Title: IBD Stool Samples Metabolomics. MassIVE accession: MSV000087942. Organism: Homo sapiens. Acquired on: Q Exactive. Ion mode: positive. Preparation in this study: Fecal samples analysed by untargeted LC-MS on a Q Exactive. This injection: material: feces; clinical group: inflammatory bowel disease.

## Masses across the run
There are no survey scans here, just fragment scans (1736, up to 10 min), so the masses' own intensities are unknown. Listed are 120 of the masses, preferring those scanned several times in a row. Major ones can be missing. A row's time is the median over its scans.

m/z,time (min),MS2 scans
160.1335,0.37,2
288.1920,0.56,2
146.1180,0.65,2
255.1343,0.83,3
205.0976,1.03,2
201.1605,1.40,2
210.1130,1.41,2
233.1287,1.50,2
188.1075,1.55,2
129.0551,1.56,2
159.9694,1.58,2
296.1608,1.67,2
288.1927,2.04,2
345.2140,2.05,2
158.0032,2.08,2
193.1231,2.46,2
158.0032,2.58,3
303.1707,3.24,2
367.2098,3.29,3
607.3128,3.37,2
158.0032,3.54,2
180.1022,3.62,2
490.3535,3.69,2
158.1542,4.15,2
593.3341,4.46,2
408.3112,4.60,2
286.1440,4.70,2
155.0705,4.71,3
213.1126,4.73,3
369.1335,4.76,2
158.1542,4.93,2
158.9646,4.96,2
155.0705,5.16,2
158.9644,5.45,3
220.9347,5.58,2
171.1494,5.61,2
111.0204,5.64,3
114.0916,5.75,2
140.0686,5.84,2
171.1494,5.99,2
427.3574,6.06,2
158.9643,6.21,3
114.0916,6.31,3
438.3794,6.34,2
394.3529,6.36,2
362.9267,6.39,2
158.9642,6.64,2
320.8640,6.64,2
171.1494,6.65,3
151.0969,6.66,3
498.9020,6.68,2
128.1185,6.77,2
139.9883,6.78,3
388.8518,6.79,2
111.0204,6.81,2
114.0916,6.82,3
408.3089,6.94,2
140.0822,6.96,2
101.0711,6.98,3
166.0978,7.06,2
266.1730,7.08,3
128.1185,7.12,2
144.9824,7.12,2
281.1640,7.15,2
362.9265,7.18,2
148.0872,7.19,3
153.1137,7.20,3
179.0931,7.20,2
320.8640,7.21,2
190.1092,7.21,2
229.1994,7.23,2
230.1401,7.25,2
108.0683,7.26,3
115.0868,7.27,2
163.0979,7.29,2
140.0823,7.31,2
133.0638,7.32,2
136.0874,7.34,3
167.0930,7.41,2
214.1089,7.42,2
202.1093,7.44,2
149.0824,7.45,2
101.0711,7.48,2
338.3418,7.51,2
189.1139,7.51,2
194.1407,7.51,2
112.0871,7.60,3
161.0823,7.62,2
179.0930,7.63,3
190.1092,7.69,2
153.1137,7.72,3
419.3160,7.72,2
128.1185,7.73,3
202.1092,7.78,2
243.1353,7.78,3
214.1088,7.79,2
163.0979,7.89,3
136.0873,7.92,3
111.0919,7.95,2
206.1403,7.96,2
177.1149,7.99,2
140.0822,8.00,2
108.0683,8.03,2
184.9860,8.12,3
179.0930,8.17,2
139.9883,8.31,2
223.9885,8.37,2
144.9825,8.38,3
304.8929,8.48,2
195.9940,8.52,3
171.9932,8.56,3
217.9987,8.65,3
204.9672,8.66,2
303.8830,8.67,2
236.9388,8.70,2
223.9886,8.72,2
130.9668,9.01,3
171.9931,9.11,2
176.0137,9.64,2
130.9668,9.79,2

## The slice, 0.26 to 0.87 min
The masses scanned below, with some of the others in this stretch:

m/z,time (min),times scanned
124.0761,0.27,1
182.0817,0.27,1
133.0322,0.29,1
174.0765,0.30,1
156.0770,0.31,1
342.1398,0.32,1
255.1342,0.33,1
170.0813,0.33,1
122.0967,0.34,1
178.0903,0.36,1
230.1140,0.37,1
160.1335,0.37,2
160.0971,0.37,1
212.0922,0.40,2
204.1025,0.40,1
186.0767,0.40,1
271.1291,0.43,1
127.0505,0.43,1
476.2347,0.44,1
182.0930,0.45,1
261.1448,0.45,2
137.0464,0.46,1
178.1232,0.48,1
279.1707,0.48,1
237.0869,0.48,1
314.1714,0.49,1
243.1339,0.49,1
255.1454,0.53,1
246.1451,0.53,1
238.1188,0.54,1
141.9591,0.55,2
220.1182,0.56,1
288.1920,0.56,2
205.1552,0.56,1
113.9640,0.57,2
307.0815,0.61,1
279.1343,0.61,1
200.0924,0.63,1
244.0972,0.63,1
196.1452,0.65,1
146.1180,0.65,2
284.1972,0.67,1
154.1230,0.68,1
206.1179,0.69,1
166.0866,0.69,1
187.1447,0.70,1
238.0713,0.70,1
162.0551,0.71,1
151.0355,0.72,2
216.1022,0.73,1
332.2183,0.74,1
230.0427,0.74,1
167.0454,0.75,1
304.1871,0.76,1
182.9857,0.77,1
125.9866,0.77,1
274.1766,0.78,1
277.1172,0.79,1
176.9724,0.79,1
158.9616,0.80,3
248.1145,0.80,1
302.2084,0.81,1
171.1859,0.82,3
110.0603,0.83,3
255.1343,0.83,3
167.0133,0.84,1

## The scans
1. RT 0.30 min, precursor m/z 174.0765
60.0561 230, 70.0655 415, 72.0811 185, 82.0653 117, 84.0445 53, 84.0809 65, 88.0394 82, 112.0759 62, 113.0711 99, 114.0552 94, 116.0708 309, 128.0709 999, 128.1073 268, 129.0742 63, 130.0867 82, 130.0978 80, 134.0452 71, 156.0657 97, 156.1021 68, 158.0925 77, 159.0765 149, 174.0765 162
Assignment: Likely formula C7H11NO4 ([M+H]+, ion C7H12NO4+). Likely class: Carboxylic acids and derivatives.
Peak formulas, by exact mass:
- 174.0765: C7H12NO4+ precursor
- 156.0657: C7H10NO3+
- 134.0452: C4H8NO4+
- 130.0867: C6H12NO2+
- 128.0709: C6H10NO2+
- 116.0708: C5H10NO2+
- 114.0552: C5H8NO2+
- 112.0759: C6H10NO+
- 88.0394: C3H6NO2+
- 84.0809: C5H10N+
- 84.0445: C4H6NO+
- 82.0653: C5H8N+
- 72.0811: C4H10N+
- 70.0655: C4H8N+

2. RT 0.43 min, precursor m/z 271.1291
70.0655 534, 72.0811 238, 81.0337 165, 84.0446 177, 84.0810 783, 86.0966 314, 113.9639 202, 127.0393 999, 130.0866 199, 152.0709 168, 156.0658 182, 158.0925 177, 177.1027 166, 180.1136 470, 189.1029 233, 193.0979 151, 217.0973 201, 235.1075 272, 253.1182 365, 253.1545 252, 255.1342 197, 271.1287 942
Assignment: Ion formula C12H19N2O5+; adduct and structure open.
Peak formulas, by exact mass:
- 271.1287: C12H19N2O5+ precursor
- 253.1182: C12H17N2O4+
- 235.1075: C12H15N2O3+
- 217.0973: C12H13N2O2+
- 193.0979: C10H13N2O2+
- 189.1029: C11H13N2O+
- 177.1027: C10H13N2O+
- 156.0658: C7H10NO3+
- 152.0709: C8H10NO2+
- 130.0866: C6H12NO2+
- 127.0393: C6H7O3+
- 86.0966: C5H12N+
- 84.0810: C5H10N+
- 84.0446: C4H6NO+
- 81.0337: C5H5O+
- 72.0811: C4H10N+
- 70.0655: C4H8N+

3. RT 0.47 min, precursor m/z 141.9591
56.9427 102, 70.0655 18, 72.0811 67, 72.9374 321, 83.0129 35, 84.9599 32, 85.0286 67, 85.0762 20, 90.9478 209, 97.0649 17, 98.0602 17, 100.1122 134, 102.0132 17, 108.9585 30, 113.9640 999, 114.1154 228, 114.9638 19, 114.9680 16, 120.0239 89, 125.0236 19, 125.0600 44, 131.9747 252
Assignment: Reads as inorganic or metal-containing ion.

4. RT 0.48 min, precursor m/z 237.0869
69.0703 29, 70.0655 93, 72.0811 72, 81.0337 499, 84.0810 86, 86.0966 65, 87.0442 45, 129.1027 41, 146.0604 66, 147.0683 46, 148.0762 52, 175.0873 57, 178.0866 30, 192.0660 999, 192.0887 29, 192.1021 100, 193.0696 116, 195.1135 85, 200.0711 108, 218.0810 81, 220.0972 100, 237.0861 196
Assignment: Likely formula C11H12N2O4 ([M+H]+, ion C11H13N2O4+).
Peak formulas, by exact mass:
- 237.0861: C11H13N2O4+ precursor
- 192.0660: C10H10NO3+
- 175.0873: C10H11N2O+
- 148.0762: C9H10NO+
- 146.0604: C9H8NO+
- 87.0442: C4H7O2+
- 84.0810: C5H10N+
- 81.0337: C5H5O+
- 70.0655: C4H8N+

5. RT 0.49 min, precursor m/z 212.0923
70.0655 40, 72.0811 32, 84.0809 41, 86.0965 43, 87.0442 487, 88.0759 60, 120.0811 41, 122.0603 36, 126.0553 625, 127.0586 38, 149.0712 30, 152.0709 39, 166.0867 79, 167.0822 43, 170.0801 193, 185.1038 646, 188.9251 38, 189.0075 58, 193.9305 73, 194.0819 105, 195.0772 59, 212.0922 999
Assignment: Best ion formula, uncertain: C10H14NO4+.
Peak formulas, by exact mass:
- 212.0922: C10H14NO4+ precursor
- 194.0819: C10H12NO3+
- 166.0867: C9H12NO2+
- 152.0709: C8H10NO2+
- 126.0553: C6H8NO2+
- 122.0603: C7H8NO+
- 120.0811: C8H10N+
- 88.0759: C4H10NO+
- 87.0442: C4H7O2+
- 84.0809: C5H10N+
- 72.0811: C4H10N+
- 70.0655: C4H8N+

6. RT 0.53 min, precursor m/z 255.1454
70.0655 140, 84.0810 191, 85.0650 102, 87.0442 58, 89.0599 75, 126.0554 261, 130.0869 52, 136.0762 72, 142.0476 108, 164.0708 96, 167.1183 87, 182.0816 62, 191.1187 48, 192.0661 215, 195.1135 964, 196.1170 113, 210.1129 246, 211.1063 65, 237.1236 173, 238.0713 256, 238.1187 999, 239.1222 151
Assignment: Ion formula C11H19N4O3+; adduct and structure open.
Peak formulas, by exact mass:
- 238.1187: C11H16N3O3+
- 195.1135: C10H15N2O2+
- 182.0816: C9H12NO3+
- 167.1183: C9H15N2O+
- 164.0708: C9H10NO2+
- 136.0762: C8H10NO+
- 130.0869: C6H12NO2+
- 126.0554: C6H8NO2+
- 87.0442: C4H7O2+
- 85.0650: C5H9O+
- 84.0810: C5H10N+
- 70.0655: C4H8N+

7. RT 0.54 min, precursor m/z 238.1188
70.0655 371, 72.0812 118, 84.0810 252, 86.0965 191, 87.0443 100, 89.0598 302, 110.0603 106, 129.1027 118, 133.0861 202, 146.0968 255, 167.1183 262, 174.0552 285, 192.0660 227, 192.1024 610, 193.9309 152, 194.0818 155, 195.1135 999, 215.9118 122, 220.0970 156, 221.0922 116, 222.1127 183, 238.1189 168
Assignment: Best ion formula, uncertain: C11H16N3O3+.
Peak formulas, by exact mass:
- 238.1189: C11H16N3O3+ precursor
- 221.0922: C11H13N2O3+
- 195.1135: C10H15N2O2+
- 194.0818: C10H12NO3+
- 192.0660: C10H10NO3+
- 174.0552: C10H8NO2+
- 167.1183: C9H15N2O+
- 146.0968: C10H12N+
- 129.1027: C6H13N2O+
- 110.0603: C6H8NO+
- 87.0443: C4H7O2+
- 86.0965: C5H12N+
- 84.0810: C5H10N+
- 72.0812: C4H10N+
- 70.0655: C4H8N+

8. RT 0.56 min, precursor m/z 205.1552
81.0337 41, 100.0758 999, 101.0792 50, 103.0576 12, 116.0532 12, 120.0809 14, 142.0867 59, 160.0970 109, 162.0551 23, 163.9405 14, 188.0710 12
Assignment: Ion formula C9H21N2O3+; adduct and structure open.
Peak formulas, by exact mass:
- 160.0970: C7H14NO3+
- 142.0867: C7H12NO2+
- 100.0758: C5H10NO+
- 81.0337: C5H5O+

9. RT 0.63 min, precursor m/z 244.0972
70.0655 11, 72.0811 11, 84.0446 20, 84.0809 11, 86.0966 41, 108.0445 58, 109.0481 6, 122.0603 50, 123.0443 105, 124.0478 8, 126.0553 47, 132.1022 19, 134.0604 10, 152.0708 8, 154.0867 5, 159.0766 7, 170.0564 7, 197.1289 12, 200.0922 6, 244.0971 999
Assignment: Likely formula C14H13NO3 ([M+H]+, ion C14H14NO3+).
Peak formulas, by exact mass:
- 244.0971: C14H14NO3+ precursor
- 152.0708: C8H10NO2+
- 134.0604: C8H8NO+
- 126.0553: C6H8NO2+
- 123.0443: C7H7O2+
- 122.0603: C7H8NO+
- 108.0445: C6H6NO+
- 84.0446: C4H6NO+
- 70.0655: C4H8N+

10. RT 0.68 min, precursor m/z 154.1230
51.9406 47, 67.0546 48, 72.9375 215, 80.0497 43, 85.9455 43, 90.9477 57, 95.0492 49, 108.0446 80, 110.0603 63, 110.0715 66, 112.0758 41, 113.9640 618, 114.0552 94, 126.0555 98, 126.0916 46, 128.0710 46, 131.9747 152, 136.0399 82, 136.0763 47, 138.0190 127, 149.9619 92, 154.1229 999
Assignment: Best ion formula, uncertain: C9H16NO+. This scan alone may not settle the call.

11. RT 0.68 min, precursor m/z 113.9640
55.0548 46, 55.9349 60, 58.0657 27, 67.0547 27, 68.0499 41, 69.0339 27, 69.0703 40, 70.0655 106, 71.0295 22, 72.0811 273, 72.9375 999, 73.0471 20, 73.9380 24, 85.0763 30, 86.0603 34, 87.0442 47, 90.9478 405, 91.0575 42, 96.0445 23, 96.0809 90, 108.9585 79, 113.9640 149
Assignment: Probably not a sample metabolite as such: iron adduct ion, FeC2H4NO+.

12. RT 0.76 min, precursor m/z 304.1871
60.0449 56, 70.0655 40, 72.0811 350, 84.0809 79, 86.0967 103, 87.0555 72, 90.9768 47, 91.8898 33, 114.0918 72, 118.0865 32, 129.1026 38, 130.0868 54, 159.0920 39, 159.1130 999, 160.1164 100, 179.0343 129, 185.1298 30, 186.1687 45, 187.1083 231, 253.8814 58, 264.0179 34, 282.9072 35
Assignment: Tentatively Ser-Val-Val, CC(C)C(NC(=O)C(NC(=O)C(N)CO)C(C)C)C(=O)O or a related isomer (C13H25N3O5, [M+H]+).
Peak formulas, by exact mass:
- 187.1083: C8H15N2O3+
- 159.1130: C7H15N2O2+
- 130.0868: C6H12NO2+
- 114.0918: C6H12NO+
- 87.0555: C3H7N2O+
- 86.0967: C5H12N+
- 84.0809: C5H10N+
- 72.0811: C4H10N+
- 70.0655: C4H8N+
- 60.0449: C2H6NO+

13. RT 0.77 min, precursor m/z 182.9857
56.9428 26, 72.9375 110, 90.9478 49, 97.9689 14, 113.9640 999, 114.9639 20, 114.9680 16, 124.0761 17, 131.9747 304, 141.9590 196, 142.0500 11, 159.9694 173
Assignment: Reads as inorganic or metal-containing ion.

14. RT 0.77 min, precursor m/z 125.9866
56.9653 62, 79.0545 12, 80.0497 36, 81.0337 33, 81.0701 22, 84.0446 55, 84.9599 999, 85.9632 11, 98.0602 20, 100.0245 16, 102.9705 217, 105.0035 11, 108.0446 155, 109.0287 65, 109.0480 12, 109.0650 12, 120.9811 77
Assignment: Probably not a sample metabolite as such: calcium adduct ion, CaC3H4NO2+.

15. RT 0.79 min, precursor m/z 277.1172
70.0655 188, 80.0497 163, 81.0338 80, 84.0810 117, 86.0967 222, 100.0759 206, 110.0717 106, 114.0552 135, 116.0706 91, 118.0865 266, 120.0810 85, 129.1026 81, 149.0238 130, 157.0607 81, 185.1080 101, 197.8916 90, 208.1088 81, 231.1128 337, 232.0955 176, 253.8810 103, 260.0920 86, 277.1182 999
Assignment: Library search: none. Formula: undetermined. Losses from the precursor: NH3 to 260.0920, CH3NO to 232.0955, CH2O2 to 231.1128. Fragments with one fitting formula: 157.0607 C6H9N2O3+, 129.1026 C6H13N2O+, 120.0810 C8H10N+, 118.0865 C5H12NO2+, 116.0706 C5H10NO2+, 114.0552 C5H8NO2+, 110.0717 C5H8N3+, 100.0759 C5H10NO+, 86.0967 C5H12N+, 84.0810 C5H10N+, 81.0338 C5H5O+, 80.0497 C5H6N+, 70.0655 C4H8N+. Possible markers: 120.0810 (phenylalanine immonium), 110.0717 (histidine immonium), 86.0967 (leucine or isoleucine immonium).

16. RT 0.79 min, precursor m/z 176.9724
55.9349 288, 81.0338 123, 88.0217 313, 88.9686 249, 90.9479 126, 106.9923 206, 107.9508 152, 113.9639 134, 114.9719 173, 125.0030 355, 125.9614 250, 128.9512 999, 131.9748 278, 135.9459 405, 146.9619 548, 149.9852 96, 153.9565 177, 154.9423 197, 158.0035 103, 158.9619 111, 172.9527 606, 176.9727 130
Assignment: Reads as inorganic or metal-containing ion.

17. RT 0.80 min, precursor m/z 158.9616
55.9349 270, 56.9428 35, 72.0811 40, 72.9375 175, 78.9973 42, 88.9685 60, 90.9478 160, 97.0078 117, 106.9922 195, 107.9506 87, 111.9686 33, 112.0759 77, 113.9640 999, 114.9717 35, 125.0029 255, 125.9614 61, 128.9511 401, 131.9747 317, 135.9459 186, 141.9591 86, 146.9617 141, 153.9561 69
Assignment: Reads as salt cluster ion.

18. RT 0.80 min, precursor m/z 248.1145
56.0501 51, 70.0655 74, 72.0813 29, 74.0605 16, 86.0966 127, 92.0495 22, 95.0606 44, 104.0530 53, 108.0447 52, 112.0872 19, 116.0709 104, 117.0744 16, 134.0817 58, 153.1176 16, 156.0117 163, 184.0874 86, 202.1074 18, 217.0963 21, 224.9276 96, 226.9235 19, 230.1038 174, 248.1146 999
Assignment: Best ion formula, uncertain: C11H14N5O2+.

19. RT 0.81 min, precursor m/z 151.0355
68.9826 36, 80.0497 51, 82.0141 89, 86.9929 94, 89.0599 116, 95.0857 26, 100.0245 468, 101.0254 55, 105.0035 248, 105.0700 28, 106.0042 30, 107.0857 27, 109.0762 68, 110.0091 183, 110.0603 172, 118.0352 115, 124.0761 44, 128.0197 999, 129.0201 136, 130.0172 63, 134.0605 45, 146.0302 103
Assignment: Probably not a sample metabolite as such: magnesium adduct ion, MgC5H7N2O2+.

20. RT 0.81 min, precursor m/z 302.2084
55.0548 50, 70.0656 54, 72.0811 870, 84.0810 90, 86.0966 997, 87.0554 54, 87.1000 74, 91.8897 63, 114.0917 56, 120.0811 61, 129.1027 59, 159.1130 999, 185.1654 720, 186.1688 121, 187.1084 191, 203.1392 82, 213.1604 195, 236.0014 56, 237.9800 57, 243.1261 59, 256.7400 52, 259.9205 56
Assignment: Tentatively Val-Ala-Ile, CCC(C)C(NC(=O)C(C)NC(=O)C(N)C(C)C)C(=O)O or a related isomer (C14H27N3O4, [M+H]+). Likely class: Polypeptides.
Peak formulas, by exact mass:
- 213.1604: C11H21N2O2+
- 203.1392: C9H19N2O3+
- 187.1084: C8H15N2O3+
- 185.1654: C10H21N2O+
- 159.1130: C7H15N2O2+
- 129.1027: C6H13N2O+
- 120.0811: C8H10N+
- 114.0917: C6H12NO+
- 87.0554: C3H7N2O+
- 86.0966: C5H12N+
- 84.0810: C5H10N+
- 72.0811: C4H10N+
- 70.0656: C4H8N+
- 55.0548: C4H7+

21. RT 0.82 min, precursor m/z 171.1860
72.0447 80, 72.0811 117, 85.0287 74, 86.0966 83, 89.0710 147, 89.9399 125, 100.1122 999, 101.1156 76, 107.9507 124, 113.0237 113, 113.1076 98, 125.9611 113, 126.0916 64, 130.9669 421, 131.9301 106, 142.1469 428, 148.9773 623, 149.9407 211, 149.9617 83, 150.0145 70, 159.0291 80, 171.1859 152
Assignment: Ion formula C10H23N2+; adduct and structure open. This scan alone may not settle the call. Much of the strong signal is not assigned to this ion.

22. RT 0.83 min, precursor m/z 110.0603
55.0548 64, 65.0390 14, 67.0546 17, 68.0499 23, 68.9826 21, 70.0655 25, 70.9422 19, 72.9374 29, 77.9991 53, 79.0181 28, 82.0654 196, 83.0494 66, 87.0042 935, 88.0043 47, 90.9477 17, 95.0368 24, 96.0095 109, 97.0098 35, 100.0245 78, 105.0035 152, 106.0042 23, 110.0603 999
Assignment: Best ion formula, uncertain: C6H8NO+. This scan alone may not settle the call. Much of the strong signal is not assigned to this ion.

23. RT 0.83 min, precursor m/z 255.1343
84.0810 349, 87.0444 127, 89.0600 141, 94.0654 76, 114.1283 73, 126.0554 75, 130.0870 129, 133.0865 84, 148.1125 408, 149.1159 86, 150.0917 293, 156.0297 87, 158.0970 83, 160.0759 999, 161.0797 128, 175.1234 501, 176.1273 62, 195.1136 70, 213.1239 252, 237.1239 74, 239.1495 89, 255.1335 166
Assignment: Tentatively pyrraline, NC(CCCCn1c(C=O)ccc1CO)C(=O)O or a related isomer (C12H18N2O4, [M+H]+).
Peak formulas, by exact mass:
- 255.1335: C12H19N2O4+ precursor
- 237.1239: C12H17N2O3+
- 213.1239: C10H17N2O3+
- 195.1136: C10H15N2O2+
- 175.1234: C11H15N2+
- 160.0759: C10H10NO+
- 158.0970: C11H12N+
- 156.0297: C6H6NO4+
- 150.0917: C9H12NO+
- 148.1125: C10H14N+
- 133.0865: C6H13O3+
- 130.0870: C6H12NO2+
- 126.0554: C6H8NO2+
- 114.1283: C7H16N+
- 94.0654: C6H8N+
- 89.0600: C4H9O2+
- 87.0444: C4H7O2+
- 84.0810: C5H10N+
Chance of each structure for C12H18N2O4 [M+H]+:
- pyrraline, NC(CCCCn1c(C=O)ccc1CO)C(=O)O (30%)
- CCCCC(N)(C(=O)O)n1c(C=O)ccc1CO (12%)
- other (58%)

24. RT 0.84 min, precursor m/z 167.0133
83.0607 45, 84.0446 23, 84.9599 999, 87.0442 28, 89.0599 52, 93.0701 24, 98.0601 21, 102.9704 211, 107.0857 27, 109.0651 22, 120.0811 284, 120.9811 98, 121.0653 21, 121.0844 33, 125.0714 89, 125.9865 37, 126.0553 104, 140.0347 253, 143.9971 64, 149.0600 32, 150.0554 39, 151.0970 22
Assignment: Probably not a sample metabolite as such: calcium adduct ion, CaC5H7N2O2+.

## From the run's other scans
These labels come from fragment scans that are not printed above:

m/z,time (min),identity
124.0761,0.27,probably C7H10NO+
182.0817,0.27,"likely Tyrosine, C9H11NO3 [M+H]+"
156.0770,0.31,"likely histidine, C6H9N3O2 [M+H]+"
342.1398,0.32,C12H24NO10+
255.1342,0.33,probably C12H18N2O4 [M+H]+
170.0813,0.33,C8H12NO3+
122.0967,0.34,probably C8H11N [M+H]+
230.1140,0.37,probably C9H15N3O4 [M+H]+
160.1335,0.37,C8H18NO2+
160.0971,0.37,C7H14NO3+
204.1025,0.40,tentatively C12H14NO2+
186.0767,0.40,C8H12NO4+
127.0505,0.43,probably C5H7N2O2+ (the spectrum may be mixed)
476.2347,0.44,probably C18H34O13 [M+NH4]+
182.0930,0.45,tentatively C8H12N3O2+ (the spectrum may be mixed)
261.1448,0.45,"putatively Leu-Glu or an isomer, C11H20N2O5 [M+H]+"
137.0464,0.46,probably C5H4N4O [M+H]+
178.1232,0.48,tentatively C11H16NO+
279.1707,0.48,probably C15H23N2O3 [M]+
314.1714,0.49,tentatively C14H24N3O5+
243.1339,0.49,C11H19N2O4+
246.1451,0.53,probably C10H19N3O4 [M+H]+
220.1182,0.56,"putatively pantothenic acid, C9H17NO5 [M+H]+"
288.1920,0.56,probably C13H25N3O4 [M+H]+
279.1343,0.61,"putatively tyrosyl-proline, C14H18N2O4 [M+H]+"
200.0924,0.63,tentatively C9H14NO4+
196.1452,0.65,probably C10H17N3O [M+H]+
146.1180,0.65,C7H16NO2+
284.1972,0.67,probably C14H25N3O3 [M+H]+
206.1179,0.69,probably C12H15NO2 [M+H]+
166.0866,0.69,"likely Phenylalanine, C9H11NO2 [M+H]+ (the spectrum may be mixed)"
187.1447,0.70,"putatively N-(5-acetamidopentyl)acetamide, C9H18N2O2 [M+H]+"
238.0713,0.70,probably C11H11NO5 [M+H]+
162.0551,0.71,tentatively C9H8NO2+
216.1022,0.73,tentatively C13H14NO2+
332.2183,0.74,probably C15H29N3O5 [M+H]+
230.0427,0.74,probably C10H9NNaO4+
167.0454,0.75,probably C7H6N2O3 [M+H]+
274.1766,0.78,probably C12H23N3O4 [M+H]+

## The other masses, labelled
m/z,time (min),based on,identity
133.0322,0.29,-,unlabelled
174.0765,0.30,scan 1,probably C7H11NO4 [M+H]+
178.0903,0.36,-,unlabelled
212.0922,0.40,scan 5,tentatively C10H14NO4+
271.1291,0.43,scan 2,C12H19N2O5+
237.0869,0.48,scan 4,probably C11H12N2O4 [M+H]+
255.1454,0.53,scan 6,C11H19N4O3+
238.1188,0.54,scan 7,tentatively C11H16N3O3+
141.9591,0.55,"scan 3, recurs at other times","probably an inorganic or metal-containing ion (perhaps background, or a peak's tail)"
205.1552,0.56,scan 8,C9H21N2O3+
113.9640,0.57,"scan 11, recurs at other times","probably an iron adduct ion (perhaps background, or a peak's tail)"
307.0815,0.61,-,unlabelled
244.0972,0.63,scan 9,probably C14H13NO3 [M+H]+
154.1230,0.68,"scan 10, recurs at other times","tentatively C9H16NO+ (perhaps background, or a peak's tail)"
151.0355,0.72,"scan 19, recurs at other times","probably a magnesium adduct ion (perhaps background, or a peak's tail)"
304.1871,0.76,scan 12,"tentatively Ser-Val-Val or an isomer, C13H25N3O5 [M+H]+"
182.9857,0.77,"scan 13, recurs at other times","probably an inorganic or metal-containing ion (perhaps background, or a peak's tail)"
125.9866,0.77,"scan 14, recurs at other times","probably a calcium adduct ion (perhaps background, or a peak's tail)"
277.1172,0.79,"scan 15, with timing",probably [M+Na]+ of the molecule that gives 255.1343 (tentatively pyrraline or an isomer)
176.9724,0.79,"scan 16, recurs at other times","probably an inorganic or metal-containing ion (perhaps background, or a peak's tail)"
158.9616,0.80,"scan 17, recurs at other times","probably a salt cluster ion (perhaps background, or a peak's tail)"
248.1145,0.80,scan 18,tentatively C11H14N5O2+
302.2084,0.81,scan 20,"tentatively Val-Ala-Ile or an isomer, C14H27N3O4 [M+H]+"
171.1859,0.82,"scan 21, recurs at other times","probably C10H23N2+ (the spectrum may be mixed) (perhaps background, or a peak's tail)"
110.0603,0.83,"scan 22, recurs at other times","tentatively C6H8NO+ (the spectrum may be mixed) (perhaps background, or a peak's tail)"
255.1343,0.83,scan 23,"tentatively pyrraline or an isomer, C12H18N2O4 [M+H]+"
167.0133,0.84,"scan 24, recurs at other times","probably a calcium adduct ion (perhaps background, or a peak's tail)"

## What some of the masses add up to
- At 0.83 min, 2 masses probably come from one molecule, tentatively pyrraline or an isomer (C12H18N2O4): 255.1343 [M+H]+ and 277.1172 [M+Na]+.